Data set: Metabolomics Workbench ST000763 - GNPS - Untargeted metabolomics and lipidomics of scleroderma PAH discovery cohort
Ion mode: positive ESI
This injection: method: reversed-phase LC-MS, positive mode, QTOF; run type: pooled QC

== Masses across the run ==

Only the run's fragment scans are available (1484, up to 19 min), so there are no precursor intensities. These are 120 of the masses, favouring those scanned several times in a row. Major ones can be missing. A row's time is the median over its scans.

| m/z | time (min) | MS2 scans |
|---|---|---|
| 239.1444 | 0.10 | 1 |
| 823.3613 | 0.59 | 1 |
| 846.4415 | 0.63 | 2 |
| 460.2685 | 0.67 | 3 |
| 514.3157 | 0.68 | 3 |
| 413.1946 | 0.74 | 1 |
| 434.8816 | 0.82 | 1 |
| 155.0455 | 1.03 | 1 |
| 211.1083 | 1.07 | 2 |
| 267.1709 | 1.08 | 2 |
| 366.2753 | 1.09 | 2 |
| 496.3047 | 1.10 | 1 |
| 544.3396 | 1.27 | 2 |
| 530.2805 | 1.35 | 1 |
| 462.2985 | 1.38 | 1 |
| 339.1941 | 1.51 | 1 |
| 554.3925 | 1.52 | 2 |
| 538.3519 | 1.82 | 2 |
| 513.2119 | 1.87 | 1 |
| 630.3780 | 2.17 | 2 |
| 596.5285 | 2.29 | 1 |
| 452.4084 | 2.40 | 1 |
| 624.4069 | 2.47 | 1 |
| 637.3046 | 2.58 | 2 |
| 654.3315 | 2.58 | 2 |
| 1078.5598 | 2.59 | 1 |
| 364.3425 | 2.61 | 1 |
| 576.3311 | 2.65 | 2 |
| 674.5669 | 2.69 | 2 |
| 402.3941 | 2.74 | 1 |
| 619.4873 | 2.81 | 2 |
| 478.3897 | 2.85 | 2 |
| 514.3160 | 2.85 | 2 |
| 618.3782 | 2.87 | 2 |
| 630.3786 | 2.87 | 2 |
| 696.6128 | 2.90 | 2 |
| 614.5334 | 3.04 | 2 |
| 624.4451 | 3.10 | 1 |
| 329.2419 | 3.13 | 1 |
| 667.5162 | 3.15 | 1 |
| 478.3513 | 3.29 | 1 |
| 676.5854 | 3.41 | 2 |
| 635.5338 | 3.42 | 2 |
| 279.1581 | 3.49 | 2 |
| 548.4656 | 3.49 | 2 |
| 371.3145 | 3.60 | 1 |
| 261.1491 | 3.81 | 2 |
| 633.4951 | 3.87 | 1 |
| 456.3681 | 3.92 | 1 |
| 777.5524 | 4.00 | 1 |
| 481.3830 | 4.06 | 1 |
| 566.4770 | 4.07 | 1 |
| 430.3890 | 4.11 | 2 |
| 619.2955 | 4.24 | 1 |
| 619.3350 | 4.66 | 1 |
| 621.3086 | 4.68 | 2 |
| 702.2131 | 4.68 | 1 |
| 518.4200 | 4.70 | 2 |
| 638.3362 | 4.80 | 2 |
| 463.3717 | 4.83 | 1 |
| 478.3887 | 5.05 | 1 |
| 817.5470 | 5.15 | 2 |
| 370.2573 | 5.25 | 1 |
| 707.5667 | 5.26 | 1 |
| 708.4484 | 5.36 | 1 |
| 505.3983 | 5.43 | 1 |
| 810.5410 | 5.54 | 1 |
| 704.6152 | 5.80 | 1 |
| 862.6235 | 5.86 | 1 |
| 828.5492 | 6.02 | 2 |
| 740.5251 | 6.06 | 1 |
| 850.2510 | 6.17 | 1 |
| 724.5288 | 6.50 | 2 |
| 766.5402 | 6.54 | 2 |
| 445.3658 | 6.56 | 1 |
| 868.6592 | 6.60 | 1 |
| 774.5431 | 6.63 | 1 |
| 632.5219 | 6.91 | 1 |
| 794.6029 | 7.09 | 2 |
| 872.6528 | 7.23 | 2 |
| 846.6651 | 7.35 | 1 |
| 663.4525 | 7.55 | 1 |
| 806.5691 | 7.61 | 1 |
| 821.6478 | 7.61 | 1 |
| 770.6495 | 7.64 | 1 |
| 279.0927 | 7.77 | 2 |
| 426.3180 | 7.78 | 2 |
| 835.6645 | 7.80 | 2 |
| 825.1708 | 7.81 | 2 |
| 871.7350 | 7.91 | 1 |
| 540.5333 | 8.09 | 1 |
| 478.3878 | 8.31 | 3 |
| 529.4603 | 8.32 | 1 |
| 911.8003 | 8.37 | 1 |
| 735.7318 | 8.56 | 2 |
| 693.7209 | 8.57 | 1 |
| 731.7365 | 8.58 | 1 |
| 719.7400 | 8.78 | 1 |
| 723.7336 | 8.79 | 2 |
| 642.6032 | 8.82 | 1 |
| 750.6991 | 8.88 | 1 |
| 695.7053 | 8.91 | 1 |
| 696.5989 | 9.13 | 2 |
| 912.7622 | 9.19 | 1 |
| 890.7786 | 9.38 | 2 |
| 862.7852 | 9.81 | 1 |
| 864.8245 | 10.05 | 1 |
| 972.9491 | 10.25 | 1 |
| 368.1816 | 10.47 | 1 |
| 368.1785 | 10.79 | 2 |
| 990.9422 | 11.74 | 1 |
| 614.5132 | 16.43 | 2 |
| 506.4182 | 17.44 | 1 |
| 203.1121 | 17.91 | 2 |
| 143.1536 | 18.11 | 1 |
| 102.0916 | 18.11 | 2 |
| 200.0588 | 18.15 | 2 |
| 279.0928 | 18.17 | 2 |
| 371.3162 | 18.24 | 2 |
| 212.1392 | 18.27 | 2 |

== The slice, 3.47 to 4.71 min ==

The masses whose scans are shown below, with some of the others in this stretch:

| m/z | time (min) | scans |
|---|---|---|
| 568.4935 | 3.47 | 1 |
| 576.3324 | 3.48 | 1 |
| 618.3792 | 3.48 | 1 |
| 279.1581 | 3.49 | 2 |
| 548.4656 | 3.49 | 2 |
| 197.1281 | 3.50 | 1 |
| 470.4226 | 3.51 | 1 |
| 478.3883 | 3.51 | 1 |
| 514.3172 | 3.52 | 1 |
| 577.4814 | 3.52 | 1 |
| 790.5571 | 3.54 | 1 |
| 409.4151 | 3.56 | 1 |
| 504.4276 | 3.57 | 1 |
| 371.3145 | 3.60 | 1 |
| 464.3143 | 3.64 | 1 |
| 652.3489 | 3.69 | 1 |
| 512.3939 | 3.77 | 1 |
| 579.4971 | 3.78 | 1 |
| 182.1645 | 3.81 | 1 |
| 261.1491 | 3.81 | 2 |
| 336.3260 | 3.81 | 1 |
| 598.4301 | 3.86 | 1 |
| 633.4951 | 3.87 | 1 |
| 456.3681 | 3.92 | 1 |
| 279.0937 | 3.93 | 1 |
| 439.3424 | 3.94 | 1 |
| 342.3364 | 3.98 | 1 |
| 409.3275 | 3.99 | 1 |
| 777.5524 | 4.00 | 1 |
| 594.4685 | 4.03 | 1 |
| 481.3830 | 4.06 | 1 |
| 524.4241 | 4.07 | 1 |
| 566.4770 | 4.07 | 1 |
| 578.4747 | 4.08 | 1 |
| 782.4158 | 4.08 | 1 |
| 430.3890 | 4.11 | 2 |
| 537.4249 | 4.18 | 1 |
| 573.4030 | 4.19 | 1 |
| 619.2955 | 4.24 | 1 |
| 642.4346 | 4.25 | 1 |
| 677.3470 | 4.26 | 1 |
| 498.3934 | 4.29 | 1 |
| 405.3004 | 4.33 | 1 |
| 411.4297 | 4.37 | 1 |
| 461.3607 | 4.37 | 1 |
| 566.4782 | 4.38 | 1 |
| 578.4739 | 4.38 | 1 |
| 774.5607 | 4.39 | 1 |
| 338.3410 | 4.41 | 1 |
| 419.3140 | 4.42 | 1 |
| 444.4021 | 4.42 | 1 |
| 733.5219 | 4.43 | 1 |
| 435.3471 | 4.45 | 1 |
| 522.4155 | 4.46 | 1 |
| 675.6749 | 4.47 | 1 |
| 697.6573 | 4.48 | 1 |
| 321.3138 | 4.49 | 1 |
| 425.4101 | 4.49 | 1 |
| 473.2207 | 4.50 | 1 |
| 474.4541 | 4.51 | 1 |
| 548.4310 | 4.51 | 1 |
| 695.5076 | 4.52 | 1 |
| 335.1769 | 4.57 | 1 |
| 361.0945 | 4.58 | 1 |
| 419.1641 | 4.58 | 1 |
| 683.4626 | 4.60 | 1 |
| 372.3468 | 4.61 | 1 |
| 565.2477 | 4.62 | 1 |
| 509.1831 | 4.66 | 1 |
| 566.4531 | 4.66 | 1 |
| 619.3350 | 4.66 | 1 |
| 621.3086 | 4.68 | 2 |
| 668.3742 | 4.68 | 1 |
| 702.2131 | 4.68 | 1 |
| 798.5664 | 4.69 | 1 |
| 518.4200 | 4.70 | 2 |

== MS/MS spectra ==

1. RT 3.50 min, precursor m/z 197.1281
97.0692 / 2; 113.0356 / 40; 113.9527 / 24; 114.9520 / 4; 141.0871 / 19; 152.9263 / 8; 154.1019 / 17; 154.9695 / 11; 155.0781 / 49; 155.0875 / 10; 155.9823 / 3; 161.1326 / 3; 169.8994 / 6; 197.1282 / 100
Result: Best ion formula, uncertain: C10H17N2O2+. A better scan would help confirm this.

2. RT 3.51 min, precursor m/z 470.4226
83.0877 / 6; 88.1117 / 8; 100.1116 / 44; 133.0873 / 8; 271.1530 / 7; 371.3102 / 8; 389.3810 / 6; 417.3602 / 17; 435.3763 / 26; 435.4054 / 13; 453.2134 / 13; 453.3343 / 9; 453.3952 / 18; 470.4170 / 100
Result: Ion formula C28H56NO4+; adduct and structure open. A better scan would help confirm this.

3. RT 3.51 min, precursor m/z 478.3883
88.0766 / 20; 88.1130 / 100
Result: Best ion formula, uncertain: C29H52NO4+. Confidence 0.87.
Peak assignments:
m/z 88.0766 C4H10NO+
m/z 88.1130 C5H14N+

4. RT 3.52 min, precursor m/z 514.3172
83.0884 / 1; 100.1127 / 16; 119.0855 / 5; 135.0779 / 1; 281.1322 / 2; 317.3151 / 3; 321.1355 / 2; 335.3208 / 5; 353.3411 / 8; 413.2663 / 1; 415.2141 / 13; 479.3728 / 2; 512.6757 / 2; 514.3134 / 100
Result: By mass alone: 119.0855 C9H11+, 100.1127 C6H14N+. No confident formula. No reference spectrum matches.

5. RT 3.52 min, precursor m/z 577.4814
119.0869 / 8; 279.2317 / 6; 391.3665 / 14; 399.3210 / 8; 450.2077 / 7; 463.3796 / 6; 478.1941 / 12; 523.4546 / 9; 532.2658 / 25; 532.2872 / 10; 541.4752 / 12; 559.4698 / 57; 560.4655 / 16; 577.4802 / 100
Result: Best ion formula, uncertain: C36H65O5+.

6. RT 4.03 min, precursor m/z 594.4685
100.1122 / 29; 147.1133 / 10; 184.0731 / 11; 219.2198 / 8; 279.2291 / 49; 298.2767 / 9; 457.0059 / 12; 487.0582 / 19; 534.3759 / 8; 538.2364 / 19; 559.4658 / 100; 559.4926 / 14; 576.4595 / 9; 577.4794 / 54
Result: By mass alone: 100.1122 C6H14N+. No confident formula. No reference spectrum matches.

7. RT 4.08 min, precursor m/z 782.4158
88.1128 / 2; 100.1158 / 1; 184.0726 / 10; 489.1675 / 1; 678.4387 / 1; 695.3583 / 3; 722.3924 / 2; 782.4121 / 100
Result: Mass differences fit C2H4O2 to 722.3924. By mass alone: 88.1128 C5H14N+. No confident formula. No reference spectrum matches.

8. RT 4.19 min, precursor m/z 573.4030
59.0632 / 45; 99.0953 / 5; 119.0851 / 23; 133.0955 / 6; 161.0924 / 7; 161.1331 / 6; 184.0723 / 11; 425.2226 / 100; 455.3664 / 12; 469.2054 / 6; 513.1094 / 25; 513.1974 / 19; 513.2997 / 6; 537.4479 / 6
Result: By mass alone: 161.1331 C12H17+, 119.0851 C9H11+. No confident formula. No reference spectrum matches.

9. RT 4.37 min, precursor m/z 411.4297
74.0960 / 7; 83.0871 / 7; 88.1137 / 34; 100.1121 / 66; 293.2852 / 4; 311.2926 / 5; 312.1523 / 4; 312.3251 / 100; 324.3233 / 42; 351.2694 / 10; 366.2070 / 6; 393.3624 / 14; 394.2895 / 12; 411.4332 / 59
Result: Best ion formula, uncertain: C26H55N2O+. A better scan would help confirm this. Confidence 0.71.
Peak assignments:
m/z 74.0960 C4H12N+
m/z 100.1121 C6H14N+
m/z 312.3251 C20H42NO+
m/z 411.4332 C26H55N2O+ precursor
Ranked candidates for C26H55N2O [M]+:
7% dimethyl-[3-(octadecanoylamino)propyl]-propylazanium, CCCCCCCCCCCCCCCCCC(=O)NCCC[N+](C)(C)CCC
6% diethyl-methyl-[3-(octadecanoylamino)propyl]azanium, CCCCCCCCCCCCCCCCCC(=O)NCCC[N+](C)(CC)CC
87% not listed

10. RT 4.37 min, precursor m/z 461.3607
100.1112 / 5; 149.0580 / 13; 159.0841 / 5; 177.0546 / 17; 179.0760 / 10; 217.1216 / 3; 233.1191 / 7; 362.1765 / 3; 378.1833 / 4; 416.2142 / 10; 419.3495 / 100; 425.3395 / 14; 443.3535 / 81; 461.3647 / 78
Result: Likely formula C29H48O4 ([M+H]+, ion C29H49O4+). Confidence 0.82.
Peak assignments:
m/z 177.0546 C10H9O3+
m/z 419.3495 C27H47O3+
m/z 425.3395 C29H45O2+
m/z 443.3535 C29H47O3+
m/z 461.3647 C29H49O4+ precursor
Ranked candidates for C29H48O4 [M+H]+:
6% Cc1c(O)c(C)c(C(=O)O)c2c1CCC(C)(CCCC(C)CCCC(C)CCCC(C)C)O2
5% Cc1c(C)c2c(c(C(=O)O)c1O)CCC(C)(CCCC(C)CCCC(C)CCCC(C)C)O2
89% not listed

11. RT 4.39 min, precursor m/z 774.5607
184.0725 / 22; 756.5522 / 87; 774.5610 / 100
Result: A weak lead: PC 34:2;O, C42H80NO9P, [M+H]+. Confidence 0.53.
Peak assignments:
m/z 184.0725 C5H15NO4P+
m/z 756.5522 C42H79NO8P+
m/z 774.5610 C42H81NO9P+ precursor

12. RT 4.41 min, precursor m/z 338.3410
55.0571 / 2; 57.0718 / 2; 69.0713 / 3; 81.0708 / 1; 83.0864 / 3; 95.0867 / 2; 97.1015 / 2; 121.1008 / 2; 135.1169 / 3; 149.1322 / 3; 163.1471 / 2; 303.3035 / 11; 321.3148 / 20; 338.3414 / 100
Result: Lipid FA 22:1 amide (C22H43NO, [M+H]+), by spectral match. The chain is known only by its carbons and double bonds.
Peak assignments:
m/z 81.0708 C6H9+
m/z 83.0864 C6H11+
m/z 95.0867 C7H11+
m/z 97.1015 C7H13+
m/z 121.1008 C9H13+
m/z 135.1169 C10H15+
m/z 149.1322 C11H17+
m/z 163.1471 C12H19+
m/z 303.3035 C22H39+
m/z 321.3148 C22H41O+
m/z 338.3414 C22H44NO+ precursor

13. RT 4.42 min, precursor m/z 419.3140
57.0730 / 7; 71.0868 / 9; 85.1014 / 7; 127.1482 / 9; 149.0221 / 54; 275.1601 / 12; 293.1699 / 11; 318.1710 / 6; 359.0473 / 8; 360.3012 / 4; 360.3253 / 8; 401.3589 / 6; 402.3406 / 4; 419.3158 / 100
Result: Ion formula C26H43O4+; adduct and structure open. A better scan would help confirm this.

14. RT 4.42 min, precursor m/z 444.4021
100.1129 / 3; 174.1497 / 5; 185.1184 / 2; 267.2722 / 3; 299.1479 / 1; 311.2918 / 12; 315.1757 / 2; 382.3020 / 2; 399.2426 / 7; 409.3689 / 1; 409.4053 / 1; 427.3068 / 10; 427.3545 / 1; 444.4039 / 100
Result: Best ion formula, uncertain: C26H54NO4+. A better scan would help confirm this.

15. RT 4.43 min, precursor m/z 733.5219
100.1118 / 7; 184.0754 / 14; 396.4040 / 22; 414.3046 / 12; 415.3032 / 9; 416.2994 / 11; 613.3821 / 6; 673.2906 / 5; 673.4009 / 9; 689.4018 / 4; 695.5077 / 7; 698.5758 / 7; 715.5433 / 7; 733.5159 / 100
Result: By mass alone: 100.1118 C6H14N+. No confident formula. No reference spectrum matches.

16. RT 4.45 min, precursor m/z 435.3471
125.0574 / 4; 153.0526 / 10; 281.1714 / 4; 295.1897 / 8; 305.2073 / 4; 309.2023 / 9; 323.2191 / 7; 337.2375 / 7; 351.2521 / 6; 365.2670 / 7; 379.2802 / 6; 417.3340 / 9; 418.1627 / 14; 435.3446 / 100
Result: Best ion formula, uncertain: C27H47O4+. A better scan would help confirm this.

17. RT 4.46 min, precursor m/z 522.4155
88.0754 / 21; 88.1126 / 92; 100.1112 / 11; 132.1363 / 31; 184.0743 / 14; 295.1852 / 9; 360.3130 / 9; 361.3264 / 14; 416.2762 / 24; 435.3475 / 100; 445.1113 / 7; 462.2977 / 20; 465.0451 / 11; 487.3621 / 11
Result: By mass alone: 100.1112 C6H14N+, 88.1126 C5H14N+, 88.0754 C4H10NO+. No confident formula. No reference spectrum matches.

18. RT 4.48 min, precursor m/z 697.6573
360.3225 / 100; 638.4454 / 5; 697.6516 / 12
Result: Appears at about the same time as scan 12, and together they fit one molecule, C22H43NO, as [M+H]+ there and [2M+Na]+ here. The ion is then C44H86N2NaO2+.
Peak assignments:
m/z 360.3225 C22H43NNaO+
m/z 697.6516 C44H86N2NaO2+ precursor

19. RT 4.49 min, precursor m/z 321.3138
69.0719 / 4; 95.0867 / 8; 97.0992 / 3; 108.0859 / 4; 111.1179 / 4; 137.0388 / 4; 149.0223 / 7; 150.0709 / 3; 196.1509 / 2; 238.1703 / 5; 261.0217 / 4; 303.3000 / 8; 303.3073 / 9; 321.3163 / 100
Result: Elutes with scan 12, and together they fit one molecule, C22H43NO, as [M+H]+ there and [M+H-NH3]+ here. Without that clue: By mass alone: 111.1179 C8H15+. No confident formula. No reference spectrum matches.

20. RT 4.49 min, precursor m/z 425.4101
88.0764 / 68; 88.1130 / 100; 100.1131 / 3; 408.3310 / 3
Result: Tentative formulas, best first: C26H53N2O2+ 0.81. If right, neutral C26H52N2O2, [M+H]+. Under C26H53N2O2+: fragments: 88.1130 C5H14N+, 88.0764 C4H10NO+. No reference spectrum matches.

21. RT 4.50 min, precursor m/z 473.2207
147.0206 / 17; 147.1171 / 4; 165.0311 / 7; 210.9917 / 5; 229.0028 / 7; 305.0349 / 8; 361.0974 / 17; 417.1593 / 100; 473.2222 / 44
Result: Mass differences fit C4H8 to 417.1593. Tentative formulas, best first: C23H39O6P2+ 0.25. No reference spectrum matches.

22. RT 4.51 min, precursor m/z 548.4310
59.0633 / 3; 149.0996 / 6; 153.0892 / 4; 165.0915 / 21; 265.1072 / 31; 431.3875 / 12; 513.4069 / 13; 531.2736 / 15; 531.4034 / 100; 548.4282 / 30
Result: Likely vitamin e succinate, Cc1c(C)c2c(c(C)c1OC(=O)CCC(=O)O)CCC(C)(CCCC(C)CCCC(C)CCCC(C)C)O2 or a close isomer (C33H54O5, [M+NH4]+). Confidence 0.89. Likely class: Prenol lipids.
Peak assignments:
m/z 165.0915 C10H13O2+
m/z 265.1072 C14H17O5+
m/z 431.3875 C29H51O2+
m/z 531.4034 C33H55O5+
m/z 548.4282 C33H58NO5+ precursor

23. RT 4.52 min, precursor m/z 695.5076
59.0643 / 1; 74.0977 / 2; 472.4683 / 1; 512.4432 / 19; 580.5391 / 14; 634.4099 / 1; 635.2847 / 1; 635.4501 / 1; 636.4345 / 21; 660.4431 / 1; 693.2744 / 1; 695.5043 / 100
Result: Likely formula C37H73N2O6P ([M+Na]+, ion C37H73N2NaO6P+). Confidence 0.90. Likely class: Sphingolipids. A better scan would help confirm this.
Peak assignments:
m/z 635.4501 C34H65N2NaO5P+
m/z 636.4345 C34H64NNaO6P+
m/z 695.5043 C37H73N2NaO6P+ precursor

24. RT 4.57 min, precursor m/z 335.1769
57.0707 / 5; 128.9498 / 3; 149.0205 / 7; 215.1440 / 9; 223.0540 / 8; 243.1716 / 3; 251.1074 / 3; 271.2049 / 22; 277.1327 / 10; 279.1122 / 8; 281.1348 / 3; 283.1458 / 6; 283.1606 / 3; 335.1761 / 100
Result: Best ion formula, uncertain: C19H28O3P+. Possibly formed in the source.

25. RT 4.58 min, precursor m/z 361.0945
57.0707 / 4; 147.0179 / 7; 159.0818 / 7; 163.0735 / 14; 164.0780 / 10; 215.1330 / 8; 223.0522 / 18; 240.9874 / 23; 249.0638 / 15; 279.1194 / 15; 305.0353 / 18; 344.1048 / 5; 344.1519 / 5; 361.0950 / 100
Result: Best ion formula, uncertain: C15H23O6P2+. Possibly formed in the source.

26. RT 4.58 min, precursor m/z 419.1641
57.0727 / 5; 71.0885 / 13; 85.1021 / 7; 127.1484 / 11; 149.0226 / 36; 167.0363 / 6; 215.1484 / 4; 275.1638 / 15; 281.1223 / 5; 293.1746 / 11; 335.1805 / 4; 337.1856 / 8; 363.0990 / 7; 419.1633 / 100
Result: By mass alone: 127.1484 C9H19+, 85.1021 C6H13+. No confident formula. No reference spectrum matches.

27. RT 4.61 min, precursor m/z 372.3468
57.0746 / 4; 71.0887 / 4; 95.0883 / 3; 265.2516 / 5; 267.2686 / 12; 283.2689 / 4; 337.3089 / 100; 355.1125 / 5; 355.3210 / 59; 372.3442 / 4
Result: Mass differences fit NH3 to 355.3210, H2O + NH3 to 337.3089. Tentative formulas, best first: C22H46NO3+ 0.86. Under C22H46NO3+: assigned ions: 355.3210 C22H43O3+, 337.3089 C22H41O2+, 267.2686 C18H35O+. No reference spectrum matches.

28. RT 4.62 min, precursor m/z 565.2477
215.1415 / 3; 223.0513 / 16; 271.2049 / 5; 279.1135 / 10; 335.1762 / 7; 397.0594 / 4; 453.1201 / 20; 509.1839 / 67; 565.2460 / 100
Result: Best ion formula, uncertain: C29H43O7P2+. Confidence 0.58.
Peak assignments:
m/z 215.1415 C15H19O+
m/z 223.0513 C11H12O3P+
m/z 271.2049 C19H27O+
m/z 397.0594 C17H19O7P2+
m/z 453.1201 C21H27O7P2+
m/z 509.1839 C25H35O7P2+
m/z 565.2460 C29H43O7P2+ precursor

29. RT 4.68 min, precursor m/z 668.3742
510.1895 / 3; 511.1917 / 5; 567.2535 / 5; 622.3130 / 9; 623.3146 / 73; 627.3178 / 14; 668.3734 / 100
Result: Mass differences fit C2H7N to 623.3146. Tentative formulas, best first: C31H59NO12P+ 0.15. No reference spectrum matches.

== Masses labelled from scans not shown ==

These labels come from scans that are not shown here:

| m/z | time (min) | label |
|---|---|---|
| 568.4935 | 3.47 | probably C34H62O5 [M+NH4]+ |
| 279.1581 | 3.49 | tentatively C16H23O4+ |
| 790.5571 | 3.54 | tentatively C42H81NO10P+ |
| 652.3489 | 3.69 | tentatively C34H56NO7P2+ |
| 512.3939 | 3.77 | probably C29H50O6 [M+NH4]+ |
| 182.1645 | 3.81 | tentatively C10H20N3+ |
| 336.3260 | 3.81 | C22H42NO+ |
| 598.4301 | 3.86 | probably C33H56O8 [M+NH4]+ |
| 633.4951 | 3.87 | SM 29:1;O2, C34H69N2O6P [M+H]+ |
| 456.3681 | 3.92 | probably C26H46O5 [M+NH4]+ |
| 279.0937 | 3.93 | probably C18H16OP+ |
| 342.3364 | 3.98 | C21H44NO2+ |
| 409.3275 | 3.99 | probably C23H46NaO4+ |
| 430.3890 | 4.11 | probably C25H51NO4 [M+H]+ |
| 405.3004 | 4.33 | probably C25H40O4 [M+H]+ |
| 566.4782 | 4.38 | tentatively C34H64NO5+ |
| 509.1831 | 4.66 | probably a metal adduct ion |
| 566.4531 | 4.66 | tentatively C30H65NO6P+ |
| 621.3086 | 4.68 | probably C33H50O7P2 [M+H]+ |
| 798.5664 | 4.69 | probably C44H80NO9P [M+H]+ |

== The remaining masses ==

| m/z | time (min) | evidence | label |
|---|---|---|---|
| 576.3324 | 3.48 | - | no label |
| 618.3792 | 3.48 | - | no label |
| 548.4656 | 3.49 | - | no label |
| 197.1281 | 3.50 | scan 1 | tentatively C10H17N2O2+ |
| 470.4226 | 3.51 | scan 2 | probably C28H56NO4+ |
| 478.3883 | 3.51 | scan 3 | tentatively C29H52NO4+ |
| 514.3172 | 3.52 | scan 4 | no label |
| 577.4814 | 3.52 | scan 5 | tentatively C36H65O5+ |
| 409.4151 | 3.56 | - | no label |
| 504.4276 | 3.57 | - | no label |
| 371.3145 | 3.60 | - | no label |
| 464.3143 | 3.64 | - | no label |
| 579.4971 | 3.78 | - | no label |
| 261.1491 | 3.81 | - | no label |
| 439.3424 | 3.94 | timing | probably [M+H]+ of the molecule that gives 456.3681 (C26H46O5) |
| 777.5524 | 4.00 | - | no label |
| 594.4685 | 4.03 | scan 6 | no label |
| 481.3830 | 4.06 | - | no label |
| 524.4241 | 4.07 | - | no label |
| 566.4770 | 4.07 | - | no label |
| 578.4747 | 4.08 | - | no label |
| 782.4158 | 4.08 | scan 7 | no label |
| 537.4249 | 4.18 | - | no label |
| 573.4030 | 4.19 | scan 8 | no label |
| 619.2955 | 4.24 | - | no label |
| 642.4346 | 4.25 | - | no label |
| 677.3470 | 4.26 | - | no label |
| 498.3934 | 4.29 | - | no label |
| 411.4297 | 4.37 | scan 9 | tentatively C26H55N2O+ |
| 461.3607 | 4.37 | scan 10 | probably C29H48O4 [M+H]+ |
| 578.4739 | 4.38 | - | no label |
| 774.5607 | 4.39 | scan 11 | tentatively PC 34:2;O, C42H80NO9P [M+H]+ |
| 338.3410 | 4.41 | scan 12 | putatively FA 22:1 amide, C22H43NO [M+H]+, usually a lab contaminant |
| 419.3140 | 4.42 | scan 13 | probably C26H43O4+ |
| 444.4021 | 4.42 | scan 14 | tentatively C26H54NO4+ |
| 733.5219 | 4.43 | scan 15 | no label |
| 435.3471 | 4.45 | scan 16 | tentatively C27H47O4+ |
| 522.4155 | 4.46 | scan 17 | no label |
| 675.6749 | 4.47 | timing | probably [2M+H]+ of the molecule that gives 338.3410 (putatively FA 22:1 amide), usually a lab contaminant |
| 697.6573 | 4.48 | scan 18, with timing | probably [2M+Na]+ of the molecule that gives 338.3410 (putatively FA 22:1 amide), usually a lab contaminant |
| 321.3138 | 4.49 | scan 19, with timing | probably [M+H-NH3]+ of the molecule that gives 338.3410 (putatively FA 22:1 amide), usually a lab contaminant |
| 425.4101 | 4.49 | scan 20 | no label |
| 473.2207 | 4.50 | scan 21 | no label |
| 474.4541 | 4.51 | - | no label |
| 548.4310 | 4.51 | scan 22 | likely vitamin e succinate or an isomer, C33H54O5 [M+NH4]+ |
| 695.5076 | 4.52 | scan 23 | probably C37H73N2O6P [M+Na]+ |
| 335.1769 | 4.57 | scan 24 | tentatively C19H28O3P+ |
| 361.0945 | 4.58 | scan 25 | tentatively C15H23O6P2+ |
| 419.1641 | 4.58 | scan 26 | no label |
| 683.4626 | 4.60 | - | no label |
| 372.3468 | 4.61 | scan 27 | no label |
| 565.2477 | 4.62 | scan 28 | tentatively C29H43O7P2+ |
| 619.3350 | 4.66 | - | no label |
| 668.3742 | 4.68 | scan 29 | no label |
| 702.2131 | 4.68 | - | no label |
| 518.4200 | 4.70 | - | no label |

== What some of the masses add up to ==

- At 3.92 min, 2 masses probably come from one molecule, C26H46O5: 456.3681 [M+NH4]+ and 439.3424 [M+H]+.
- At 4.41 min, 4 masses probably come from one molecule, putatively FA 22:1 amide (C22H43NO), usually a lab contaminant: 338.3410 [M+H]+, 675.6749 [2M+H]+, 697.6573 [2M+Na]+ and 321.3138 [M+H-NH3]+.